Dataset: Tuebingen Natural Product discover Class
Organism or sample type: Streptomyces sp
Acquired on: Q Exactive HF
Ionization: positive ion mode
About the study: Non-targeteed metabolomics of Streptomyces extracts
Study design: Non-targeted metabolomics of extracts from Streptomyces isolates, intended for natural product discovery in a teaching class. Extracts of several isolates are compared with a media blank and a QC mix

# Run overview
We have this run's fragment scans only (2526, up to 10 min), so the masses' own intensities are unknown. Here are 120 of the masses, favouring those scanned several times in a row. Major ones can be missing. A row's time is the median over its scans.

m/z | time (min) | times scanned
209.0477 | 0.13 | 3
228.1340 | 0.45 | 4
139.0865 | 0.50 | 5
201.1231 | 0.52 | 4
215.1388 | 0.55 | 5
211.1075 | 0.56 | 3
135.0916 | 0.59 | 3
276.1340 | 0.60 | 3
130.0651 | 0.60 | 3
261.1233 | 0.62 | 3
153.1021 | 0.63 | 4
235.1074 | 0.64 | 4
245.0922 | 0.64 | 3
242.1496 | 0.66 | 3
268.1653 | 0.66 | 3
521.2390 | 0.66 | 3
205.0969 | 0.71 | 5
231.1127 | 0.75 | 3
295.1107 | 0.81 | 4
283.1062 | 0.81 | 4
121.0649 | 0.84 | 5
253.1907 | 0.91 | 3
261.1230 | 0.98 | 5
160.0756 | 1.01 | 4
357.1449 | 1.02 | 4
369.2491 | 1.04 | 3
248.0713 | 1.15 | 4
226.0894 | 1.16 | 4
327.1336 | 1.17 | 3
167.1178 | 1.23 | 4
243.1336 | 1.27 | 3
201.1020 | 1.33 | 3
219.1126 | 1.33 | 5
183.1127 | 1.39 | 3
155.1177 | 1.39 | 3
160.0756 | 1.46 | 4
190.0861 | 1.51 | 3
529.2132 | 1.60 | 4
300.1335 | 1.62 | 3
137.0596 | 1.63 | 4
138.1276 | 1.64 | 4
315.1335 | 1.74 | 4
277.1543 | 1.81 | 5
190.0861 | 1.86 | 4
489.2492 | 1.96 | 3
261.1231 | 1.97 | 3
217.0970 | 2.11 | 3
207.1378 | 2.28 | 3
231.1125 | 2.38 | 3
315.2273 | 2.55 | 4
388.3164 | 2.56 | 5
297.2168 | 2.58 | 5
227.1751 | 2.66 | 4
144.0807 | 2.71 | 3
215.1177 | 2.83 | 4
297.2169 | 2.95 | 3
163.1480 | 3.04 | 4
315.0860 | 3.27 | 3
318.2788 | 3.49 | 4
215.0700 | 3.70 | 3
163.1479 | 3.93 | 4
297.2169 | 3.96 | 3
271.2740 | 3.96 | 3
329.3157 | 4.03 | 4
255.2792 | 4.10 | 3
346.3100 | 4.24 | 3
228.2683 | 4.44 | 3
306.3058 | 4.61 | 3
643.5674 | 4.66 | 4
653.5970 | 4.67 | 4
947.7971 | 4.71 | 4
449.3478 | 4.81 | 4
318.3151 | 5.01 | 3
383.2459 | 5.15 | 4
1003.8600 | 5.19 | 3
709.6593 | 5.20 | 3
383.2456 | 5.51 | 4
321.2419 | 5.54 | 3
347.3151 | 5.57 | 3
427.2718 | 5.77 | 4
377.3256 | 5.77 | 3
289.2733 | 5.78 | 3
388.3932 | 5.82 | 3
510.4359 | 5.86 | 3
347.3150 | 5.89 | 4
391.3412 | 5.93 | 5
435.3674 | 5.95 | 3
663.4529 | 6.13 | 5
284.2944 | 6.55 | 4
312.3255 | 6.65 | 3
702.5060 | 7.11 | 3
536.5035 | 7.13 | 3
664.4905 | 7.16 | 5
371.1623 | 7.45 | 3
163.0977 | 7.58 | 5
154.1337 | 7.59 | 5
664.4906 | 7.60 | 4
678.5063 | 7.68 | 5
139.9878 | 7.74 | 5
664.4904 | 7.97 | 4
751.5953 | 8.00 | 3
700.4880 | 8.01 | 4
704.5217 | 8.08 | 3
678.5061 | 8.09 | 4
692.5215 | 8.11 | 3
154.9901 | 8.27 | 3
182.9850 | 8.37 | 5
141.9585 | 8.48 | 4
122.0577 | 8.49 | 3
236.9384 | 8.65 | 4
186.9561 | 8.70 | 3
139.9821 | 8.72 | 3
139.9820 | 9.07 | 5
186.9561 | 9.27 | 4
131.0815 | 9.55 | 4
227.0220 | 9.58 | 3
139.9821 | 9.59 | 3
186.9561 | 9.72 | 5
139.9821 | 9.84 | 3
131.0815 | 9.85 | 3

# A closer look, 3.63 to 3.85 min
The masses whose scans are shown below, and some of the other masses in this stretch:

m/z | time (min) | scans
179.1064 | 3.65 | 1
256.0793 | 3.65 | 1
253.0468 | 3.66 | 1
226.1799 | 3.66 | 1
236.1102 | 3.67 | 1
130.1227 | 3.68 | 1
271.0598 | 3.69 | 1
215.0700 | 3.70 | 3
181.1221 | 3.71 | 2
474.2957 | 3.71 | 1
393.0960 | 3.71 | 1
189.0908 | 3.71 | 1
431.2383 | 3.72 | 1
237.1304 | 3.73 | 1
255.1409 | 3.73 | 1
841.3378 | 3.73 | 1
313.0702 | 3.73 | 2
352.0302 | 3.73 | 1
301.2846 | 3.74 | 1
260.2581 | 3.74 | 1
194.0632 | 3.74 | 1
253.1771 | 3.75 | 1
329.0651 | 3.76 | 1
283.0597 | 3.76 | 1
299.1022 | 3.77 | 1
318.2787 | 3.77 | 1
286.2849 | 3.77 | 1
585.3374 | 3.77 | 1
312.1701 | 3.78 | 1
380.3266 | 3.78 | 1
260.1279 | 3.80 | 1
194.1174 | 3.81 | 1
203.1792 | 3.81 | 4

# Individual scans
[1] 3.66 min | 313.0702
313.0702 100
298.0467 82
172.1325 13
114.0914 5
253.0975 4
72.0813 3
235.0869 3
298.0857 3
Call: Likely formula C17H12O6 ([M+H]+, ion C17H13O6+).
Chance of each structure for C17H14O7 [M+H-H2O]+:
malvidin, COc1cc(-c2[o+]c3cc(O)cc(O)c3cc2O)cc(OC)c1[O-], p=0.13
other, p=0.87
Fragment ions:
313.0702 C17H13O6+ (precursor)
298.0467 C16H10O6+•

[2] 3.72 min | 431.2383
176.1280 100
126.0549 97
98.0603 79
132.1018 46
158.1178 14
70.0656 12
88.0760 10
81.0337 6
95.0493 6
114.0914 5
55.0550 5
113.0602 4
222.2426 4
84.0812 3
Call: Formula candidates: C20H35N2O8+ 0.63. If C20H35N2O8+: fragment formulas: 176.1280 C8H18NO3+, 158.1178 C8H16NO2+, 132.1018 C6H14NO2+, 126.0549 C6H8NO2+, 114.0914 C6H12NO+, 113.0602 C6H9O2+, 98.0603 C5H8NO+, 95.0493 C6H7O+, 88.0760 C4H10NO+, 81.0337 C5H5O+, 70.0656 C4H8N+, 55.0550 C4H7+.

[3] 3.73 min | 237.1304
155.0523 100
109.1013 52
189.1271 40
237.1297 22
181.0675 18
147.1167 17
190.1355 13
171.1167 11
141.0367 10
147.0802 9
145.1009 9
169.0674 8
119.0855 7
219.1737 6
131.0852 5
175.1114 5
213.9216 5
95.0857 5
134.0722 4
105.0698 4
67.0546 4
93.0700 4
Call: The ion is C14H21OS+.
Fragment ions:
237.1297 C14H21OS+ (precursor)
190.1355 C13H18O+•
189.1271 C13H17O+ (CH4S lost)
181.0675 C10H13OS+ (C4H8 lost)
175.1114 C12H15O+ (C2H6S lost)
171.1167 C13H15+
169.0674 C9H13OS+ (C5H8 lost)
155.0523 C8H11OS+ (C6H10 lost)
147.1167 C11H15+ (C3H6OS lost)
147.0802 C10H11O+ (C4H10S lost)
145.1009 C11H13+ (C3H8OS lost)
141.0367 C7H9OS+ (C7H12 lost)
131.0852 C10H11+ (C4H10OS lost)
119.0855 C9H11+ (C5H10OS lost)
109.1013 C8H13+ (C6H8OS lost)
105.0698 C8H9+ (C6H12OS lost)
95.0857 C7H11+ (C7H10OS lost)
93.0700 C7H9+ (C7H12OS lost)
67.0546 C5H7+ (C9H14OS lost)

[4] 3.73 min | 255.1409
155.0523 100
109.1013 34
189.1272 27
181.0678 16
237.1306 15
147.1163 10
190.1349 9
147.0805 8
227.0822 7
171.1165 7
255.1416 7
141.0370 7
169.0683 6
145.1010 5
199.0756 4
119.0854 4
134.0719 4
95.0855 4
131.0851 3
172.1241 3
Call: The ion is C14H23O2S+.
Fragment ions:
255.1416 C14H23O2S+ (precursor)
237.1306 C14H21OS+ (H2O lost)
189.1272 C13H17O+
181.0678 C10H13OS+ (C4H10O lost)
171.1165 C13H15+
169.0683 C9H13OS+ (C5H10O lost)
155.0523 C8H11OS+ (C6H12O lost)
147.1163 C11H15+ (C3H8O2S lost)
147.0805 C10H11O+
145.1010 C11H13+
141.0370 C7H9OS+ (C7H14O lost)
119.0854 C9H11+ (C5H12O2S lost)
109.1013 C8H13+ (C6H10O2S lost)

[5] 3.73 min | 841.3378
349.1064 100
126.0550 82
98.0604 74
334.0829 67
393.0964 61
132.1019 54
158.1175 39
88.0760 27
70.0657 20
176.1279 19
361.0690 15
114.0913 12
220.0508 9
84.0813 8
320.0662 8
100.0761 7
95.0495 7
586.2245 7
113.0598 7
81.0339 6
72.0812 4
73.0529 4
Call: Likely formula C42H52N2O16 ([M+H]+, ion C42H53N2O16+). Likely class: Anthracyclines.
Chance of each structure for C42H52N2O16 [M+H]+:
CCC1(O)CC(OC2CC(N(C)C)C(OC3CC(O)C(OC4OC(C)C(=O)C=C4N)C(C)O3)C(C)O2)c2c(cc3c(c2O)C(=O)c2c(O)ccc(O)c2C3=O)C1C(=O)OC, p=0.44
11-Hydroxy-aclacinomycin X, CCC1(O)CC(OC2CC(N(C)C)C(OC3CC(O)C(OC4OC(C)C(=O)C=C4N)C(C)O3)C(C)O2)c2c(O)c3c(c(O)c2C1C(=O)OC)C(=O)c1cccc(O)c1C3=O, p=0.11
other, p=0.45
Fragment ions:
393.0964 C22H17O7+
349.1064 C21H17O5+
334.0829 C20H14O5+•
176.1279 C8H18NO3+
158.1175 C8H16NO2+
132.1019 C6H14NO2+
126.0550 C6H8NO2+
114.0913 C6H12NO+
113.0598 C6H9O2+
100.0761 C5H10NO+
98.0604 C5H8NO+
95.0495 C6H7O+
88.0760 C4H10NO+
84.0813 C5H10N+
81.0339 C5H5O+
70.0657 C4H8N+

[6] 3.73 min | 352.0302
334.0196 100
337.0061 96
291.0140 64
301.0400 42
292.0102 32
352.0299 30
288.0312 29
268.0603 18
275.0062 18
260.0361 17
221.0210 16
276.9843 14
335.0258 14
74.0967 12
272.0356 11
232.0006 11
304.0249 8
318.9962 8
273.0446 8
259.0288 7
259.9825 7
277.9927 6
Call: Mass differences fit H2O to 334.0196, C2H4O2 to 292.0102. Small ions: 74.0967 C4H12N+.

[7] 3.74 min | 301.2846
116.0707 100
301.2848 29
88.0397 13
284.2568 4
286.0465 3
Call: The ion is C17H37N2O2+.
Chance of each structure for C17H36N2O2 [M+H]+:
dodecyl 2-(3-aminopropylamino)acetate, CCCCCCCCCCCCOC(=O)CNCCCN, p=0.13
other, p=0.87
Fragment ions:
301.2848 C17H37N2O2+ (precursor)
116.0707 C5H10NO2+ (C12H27N lost)
88.0397 C3H6NO2+

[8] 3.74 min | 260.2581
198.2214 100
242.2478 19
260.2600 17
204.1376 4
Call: Likely formula C15H33NO2 ([M+H]+, ion C15H34NO2+).
Fragment ions:
260.2600 C15H34NO2+ (precursor)
242.2478 C15H32NO+ (H2O lost)
198.2214 C13H28N+ (C2H6O2 lost)

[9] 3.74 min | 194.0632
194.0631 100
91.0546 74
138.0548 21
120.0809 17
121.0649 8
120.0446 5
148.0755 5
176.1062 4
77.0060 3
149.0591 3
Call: The ion is C10H12NOS+.
Fragment ions:
194.0631 C10H12NOS+ (precursor)
148.0755 C9H10NO+ (CH2S lost)
121.0649 C8H9O+ (C2H3NS lost)
120.0809 C8H10N+ (C2H2OS lost)
120.0446 C7H6NO+ (C3H6S lost)
91.0546 C7H7+ (C3H5NOS lost)
77.0060 C2H5OS+ (C8H7N lost)

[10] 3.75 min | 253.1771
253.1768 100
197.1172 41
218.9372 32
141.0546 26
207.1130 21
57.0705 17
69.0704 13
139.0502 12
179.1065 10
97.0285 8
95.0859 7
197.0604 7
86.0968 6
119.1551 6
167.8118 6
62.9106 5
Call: Small ions: 86.0968 C5H12N+, 69.0704 C5H9+. Often a marker: 86.0968 (leucine or isoleucine immonium); isomers are possible.

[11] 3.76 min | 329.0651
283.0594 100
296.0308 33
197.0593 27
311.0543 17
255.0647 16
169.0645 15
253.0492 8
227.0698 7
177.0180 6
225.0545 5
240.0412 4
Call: Likely formula C17H12O7 ([M+H]+, ion C17H13O7+).
Fragment ions:
311.0543 C17H11O6+ (H2O lost)
283.0594 C16H11O5+ (CH2O2 lost)
255.0647 C15H11O4+ (C2H2O3 lost)
253.0492 C15H9O4+ (C2H4O3 lost)
227.0698 C14H11O3+ (C3H2O4 lost)
225.0545 C14H9O3+ (C3H4O4 lost)
197.0593 C13H9O2+ (C4H4O5 lost)
177.0180 C9H5O4+ (C8H8O3 lost)
169.0645 C12H9O+ (C5H4O6 lost)

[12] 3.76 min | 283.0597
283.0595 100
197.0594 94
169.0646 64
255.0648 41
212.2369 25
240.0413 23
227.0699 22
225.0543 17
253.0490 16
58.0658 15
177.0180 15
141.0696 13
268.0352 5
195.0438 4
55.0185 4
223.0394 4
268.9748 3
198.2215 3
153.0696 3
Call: The ion is C16H11O5+.
Fragment ions:
283.0595 C16H11O5+ (precursor)
255.0648 C15H11O4+ (CO lost)
253.0490 C15H9O4+ (CH2O lost)
240.0413 C14H8O4+•
227.0699 C14H11O3+ (C2O2 lost)
225.0543 C14H9O3+ (C2H2O2 lost)
197.0594 C13H9O2+ (C3H2O3 lost)
195.0438 C13H7O2+ (C3H4O3 lost)
177.0180 C9H5O4+ (C7H6O lost)
169.0646 C12H9O+ (C4H2O4 lost)
55.0185 C3H3O+

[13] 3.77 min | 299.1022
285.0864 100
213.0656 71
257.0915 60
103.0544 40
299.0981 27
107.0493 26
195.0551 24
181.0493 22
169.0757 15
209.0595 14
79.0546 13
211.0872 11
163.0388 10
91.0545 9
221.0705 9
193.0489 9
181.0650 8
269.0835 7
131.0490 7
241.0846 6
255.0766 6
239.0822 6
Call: Likely formula C16H14N2O4 ([M+H]+, ion C16H15N2O4+). Likely class: Harmala alkaloids.
Fragment ions:
285.0864 C15H13N2O4+ (CH2 lost)
257.0915 C14H13N2O3+ (C2H2O lost)
255.0766 C14H11N2O3+ (C2H4O lost)
239.0822 C14H11N2O2+ (C2H4O2 lost)
221.0705 C14H9N2O+ (C2H6O3 lost)
213.0656 C12H9N2O2+ (C4H6O2 lost)
211.0872 C13H11N2O+ (C3H4O3 lost)
209.0595 C14H9O2+ (C2H6N2O2 lost)
195.0551 C12H7N2O+ (C4H8O3 lost)
193.0489 C10H9O4+ (C6H6N2 lost)
181.0650 C13H9O+ (C3H6N2O3 lost)
181.0493 C9H9O4+ (C7H6N2 lost)
169.0757 C11H9N2+ (C5H6O4 lost)
163.0388 C9H7O3+ (C7H8N2O lost)
131.0490 C9H7O+ (C7H8N2O3 lost)
107.0493 C7H7O+ (C9H8N2O3 lost)
103.0544 C8H7+ (C8H8N2O4 lost)
91.0545 C7H7+
79.0546 C6H7+

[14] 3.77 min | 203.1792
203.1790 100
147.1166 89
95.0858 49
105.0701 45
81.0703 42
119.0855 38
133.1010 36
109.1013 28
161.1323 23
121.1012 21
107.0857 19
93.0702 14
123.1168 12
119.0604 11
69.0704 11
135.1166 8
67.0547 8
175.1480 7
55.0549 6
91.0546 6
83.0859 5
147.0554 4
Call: The ion is C15H23+.
Fragment ions:
203.1790 C15H23+ (precursor)
175.1480 C13H19+ (C2H4 lost)
161.1323 C12H17+ (C3H6 lost)
147.1166 C11H15+ (C4H8 lost)
135.1166 C10H15+ (C5H8 lost)
133.1010 C10H13+ (C5H10 lost)
123.1168 C9H15+ (C6H8 lost)
121.1012 C9H13+ (C6H10 lost)
119.0855 C9H11+ (C6H12 lost)
109.1013 C8H13+ (C7H10 lost)
107.0857 C8H11+ (C7H12 lost)
105.0701 C8H9+ (C7H14 lost)
95.0858 C7H11+ (C8H12 lost)
93.0702 C7H9+ (C8H14 lost)
91.0546 C7H7+ (C8H16 lost)
83.0859 C6H11+ (C9H12 lost)
81.0703 C6H9+ (C9H14 lost)
69.0704 C5H9+ (C10H14 lost)
67.0547 C5H7+ (C10H16 lost)
55.0549 C4H7+ (C11H16 lost)

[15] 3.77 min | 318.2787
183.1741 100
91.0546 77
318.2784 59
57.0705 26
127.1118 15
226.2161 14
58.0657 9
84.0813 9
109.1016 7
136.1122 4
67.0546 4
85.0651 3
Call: Likely formula C21H36NO ([M]+, ion C21H36NO+). Likely class: Benzene and substituted derivatives.
Chance of each structure for C21H36NO [M]+:
CCCCCCCC(=O)CCCC[N+](C)(C)Cc1ccccc1 (in silico), p=0.19
other, p=0.81
Fragment ions:
318.2784 C21H36NO+ (precursor)
226.2161 C14H28NO+ (C7H8 lost)
183.1741 C12H23O+ (C9H13N lost)
136.1122 C9H14N+ (C12H22O lost)
127.1118 C8H15O+ (C13H21N lost)
109.1016 C8H13+
91.0546 C7H7+
84.0813 C5H10N+
67.0546 C5H7+
58.0657 C3H8N+
57.0705 C4H9+

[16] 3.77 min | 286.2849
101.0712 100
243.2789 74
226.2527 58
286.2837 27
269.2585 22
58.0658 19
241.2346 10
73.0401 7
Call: Likely formula C16H35N3O ([M+H]+, ion C16H36N3O+). Likely class: Carboximidic acids and derivatives.
Chance of each structure for C16H35N3O [M+H]+:
CCCCCCCCCCCCNCCCNC(N)=O (in silico), p=0.17
other, p=0.83
Fragment ions:
286.2837 C16H36N3O+ (precursor)
269.2585 C16H33N2O+ (NH3 lost)
243.2789 C15H35N2+ (HNCO lost)
226.2527 C15H32N+ (CH4N2O lost)
101.0712 C4H9N2O+ (C12H27N lost)
73.0401 C2H5N2O+
58.0658 C3H8N+

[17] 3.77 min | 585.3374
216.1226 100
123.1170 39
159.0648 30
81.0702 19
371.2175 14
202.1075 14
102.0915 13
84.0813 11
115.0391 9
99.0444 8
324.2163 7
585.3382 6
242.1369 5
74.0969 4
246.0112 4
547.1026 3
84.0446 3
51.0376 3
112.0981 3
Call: Ion formula probably C29H49N2O10+.
Fragment ions:
585.3382 C29H49N2O10+ (precursor)
371.2175 C18H31N2O6+
324.2163 C18H30NO4+
216.1226 C10H18NO4+
202.1075 C9H16NO4+
159.0648 C7H11O4+
123.1170 C9H15+
115.0391 C5H7O3+
102.0915 C5H12NO+
99.0444 C5H7O2+
84.0813 C5H10N+
81.0702 C6H9+
74.0969 C4H12N+

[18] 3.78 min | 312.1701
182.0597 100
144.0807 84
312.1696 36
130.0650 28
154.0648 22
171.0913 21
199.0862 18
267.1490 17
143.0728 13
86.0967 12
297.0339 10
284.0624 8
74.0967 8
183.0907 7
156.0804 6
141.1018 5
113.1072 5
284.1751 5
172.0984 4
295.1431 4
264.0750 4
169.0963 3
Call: The ion is C18H22N3O2+.
Fragment ions:
312.1696 C18H22N3O2+ (precursor)
284.1751 C17H22N3O+ (CO lost)
267.1490 C17H19N2O+ (CH3NO lost)
199.0862 C12H11N2O+ (C6H11NO lost)
182.0597 C12H8NO+ (C6H14N2O lost)
171.0913 C11H11N2+ (C7H11NO2 lost)
156.0804 C11H10N+ (C7H12N2O2 lost)
154.0648 C11H8N+ (C7H14N2O2 lost)
144.0807 C10H10N+ (C8H12N2O2 lost)
143.0728 C10H9N+•
141.1018 C7H13N2O+ (C11H9NO lost)
130.0650 C9H8N+ (C9H14N2O2 lost)
113.1072 C6H13N2+ (C12H9NO2 lost)
86.0967 C5H12N+
74.0967 C4H12N+

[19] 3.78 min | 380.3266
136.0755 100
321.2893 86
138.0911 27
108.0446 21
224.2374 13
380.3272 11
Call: Formula candidates: C22H42N3O2+ 0.86. Top candidate: [M+H]+ of C22H41N3O2. If C22H42N3O2+: assigned product ions: 321.2893 C20H37N2O+, 224.2374 C15H30N+, 138.0911 C8H12NO+, 136.0755 C8H10NO+, 108.0446 C6H6NO+.

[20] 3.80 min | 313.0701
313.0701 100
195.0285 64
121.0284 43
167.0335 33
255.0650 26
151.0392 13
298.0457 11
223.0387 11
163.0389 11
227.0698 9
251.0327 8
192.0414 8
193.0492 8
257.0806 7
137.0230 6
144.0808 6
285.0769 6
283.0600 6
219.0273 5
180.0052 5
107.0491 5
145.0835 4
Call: Likely formula C17H12O6 ([M+H]+, ion C17H13O6+).
Fragment ions:
313.0701 C17H13O6+ (precursor)
283.0600 C16H11O5+ (CH2O lost)
257.0806 C15H13O4+ (C2O2 lost)
255.0650 C15H11O4+ (C2H2O2 lost)
227.0698 C14H11O3+ (C3H2O3 lost)
195.0285 C9H7O5+ (C8H6O lost)
193.0492 C10H9O4+ (C7H4O2 lost)
192.0414 C10H8O4+•
167.0335 C8H7O4+ (C9H6O2 lost)
163.0389 C9H7O3+ (C8H6O3 lost)
151.0392 C8H7O3+ (C9H6O3 lost)
137.0230 C7H5O3+ (C10H8O3 lost)
121.0284 C7H5O2+ (C10H8O4 lost)
107.0491 C7H7O+

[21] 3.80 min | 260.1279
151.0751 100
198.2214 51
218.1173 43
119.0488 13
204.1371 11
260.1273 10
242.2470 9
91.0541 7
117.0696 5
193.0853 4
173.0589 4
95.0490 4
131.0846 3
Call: Likely formula C15H17NO3 ([M+H]+, ion C15H18NO3+).
Fragment ions:
260.1273 C15H18NO3+ (precursor)
218.1173 C13H16NO2+ (C2H2O lost)
193.0853 C11H13O3+ (C4H5N lost)
151.0751 C9H11O2+ (C6H7NO lost)
119.0488 C8H7O+ (C7H11NO2 lost)
117.0696 C9H9+ (C6H9NO3 lost)
91.0541 C7H7+ (C8H11NO3 lost)

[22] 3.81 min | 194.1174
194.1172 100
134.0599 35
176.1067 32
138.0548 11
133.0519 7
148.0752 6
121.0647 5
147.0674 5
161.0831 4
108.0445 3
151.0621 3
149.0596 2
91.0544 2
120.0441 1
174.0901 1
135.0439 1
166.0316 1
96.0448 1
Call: Likely formula C11H15NO2 ([M+H]+, ion C11H16NO2+).
Fragment ions:
194.1172 C11H16NO2+ (precursor)
176.1067 C11H14NO+ (H2O lost)
161.0831 C10H11NO+•
149.0596 C9H9O2+ (C2H7N lost)
148.0752 C9H10NO+ (C2H6O lost)
147.0674 C9H9NO+•
138.0548 C7H8NO2+ (C4H8 lost)
134.0599 C8H8NO+ (C3H8O lost)
133.0519 C8H7NO+•
121.0647 C8H9O+ (C3H7NO lost)
108.0445 C6H6NO+ (C5H10O lost)
91.0544 C7H7+ (C4H9NO2 lost)

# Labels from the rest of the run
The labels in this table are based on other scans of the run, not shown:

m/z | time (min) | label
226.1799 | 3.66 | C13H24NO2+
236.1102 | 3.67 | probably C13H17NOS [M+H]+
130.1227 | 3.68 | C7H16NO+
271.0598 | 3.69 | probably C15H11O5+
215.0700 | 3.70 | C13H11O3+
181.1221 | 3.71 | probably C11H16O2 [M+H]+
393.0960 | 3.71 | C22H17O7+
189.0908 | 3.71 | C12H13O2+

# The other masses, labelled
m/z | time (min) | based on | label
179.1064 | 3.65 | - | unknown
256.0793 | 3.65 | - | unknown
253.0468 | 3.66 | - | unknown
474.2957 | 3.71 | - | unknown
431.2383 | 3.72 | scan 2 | unknown
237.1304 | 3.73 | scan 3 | C14H21OS+
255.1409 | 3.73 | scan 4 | C14H23O2S+
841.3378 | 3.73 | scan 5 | probably C42H52N2O16 [M+H]+
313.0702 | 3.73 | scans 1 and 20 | probably C17H12O6 [M+H]+
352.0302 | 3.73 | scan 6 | unknown
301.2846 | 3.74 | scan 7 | C17H37N2O2+
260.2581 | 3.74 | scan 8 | probably C15H33NO2 [M+H]+
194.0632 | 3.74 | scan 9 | C10H12NOS+
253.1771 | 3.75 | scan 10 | unknown
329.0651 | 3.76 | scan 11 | probably C17H12O7 [M+H]+
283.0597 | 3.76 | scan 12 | C16H11O5+
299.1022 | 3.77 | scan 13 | probably C16H14N2O4 [M+H]+
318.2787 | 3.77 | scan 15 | probably C21H36NO [M]+
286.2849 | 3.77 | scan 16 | probably C16H35N3O [M+H]+
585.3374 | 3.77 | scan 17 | tentatively C29H49N2O10+
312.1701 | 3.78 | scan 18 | C18H22N3O2+
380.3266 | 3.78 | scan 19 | unknown
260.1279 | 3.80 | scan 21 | probably C15H17NO3 [M+H]+
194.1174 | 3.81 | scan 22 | probably C11H15NO2 [M+H]+
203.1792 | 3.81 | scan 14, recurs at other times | C15H23+ (perhaps background, or a peak's tail)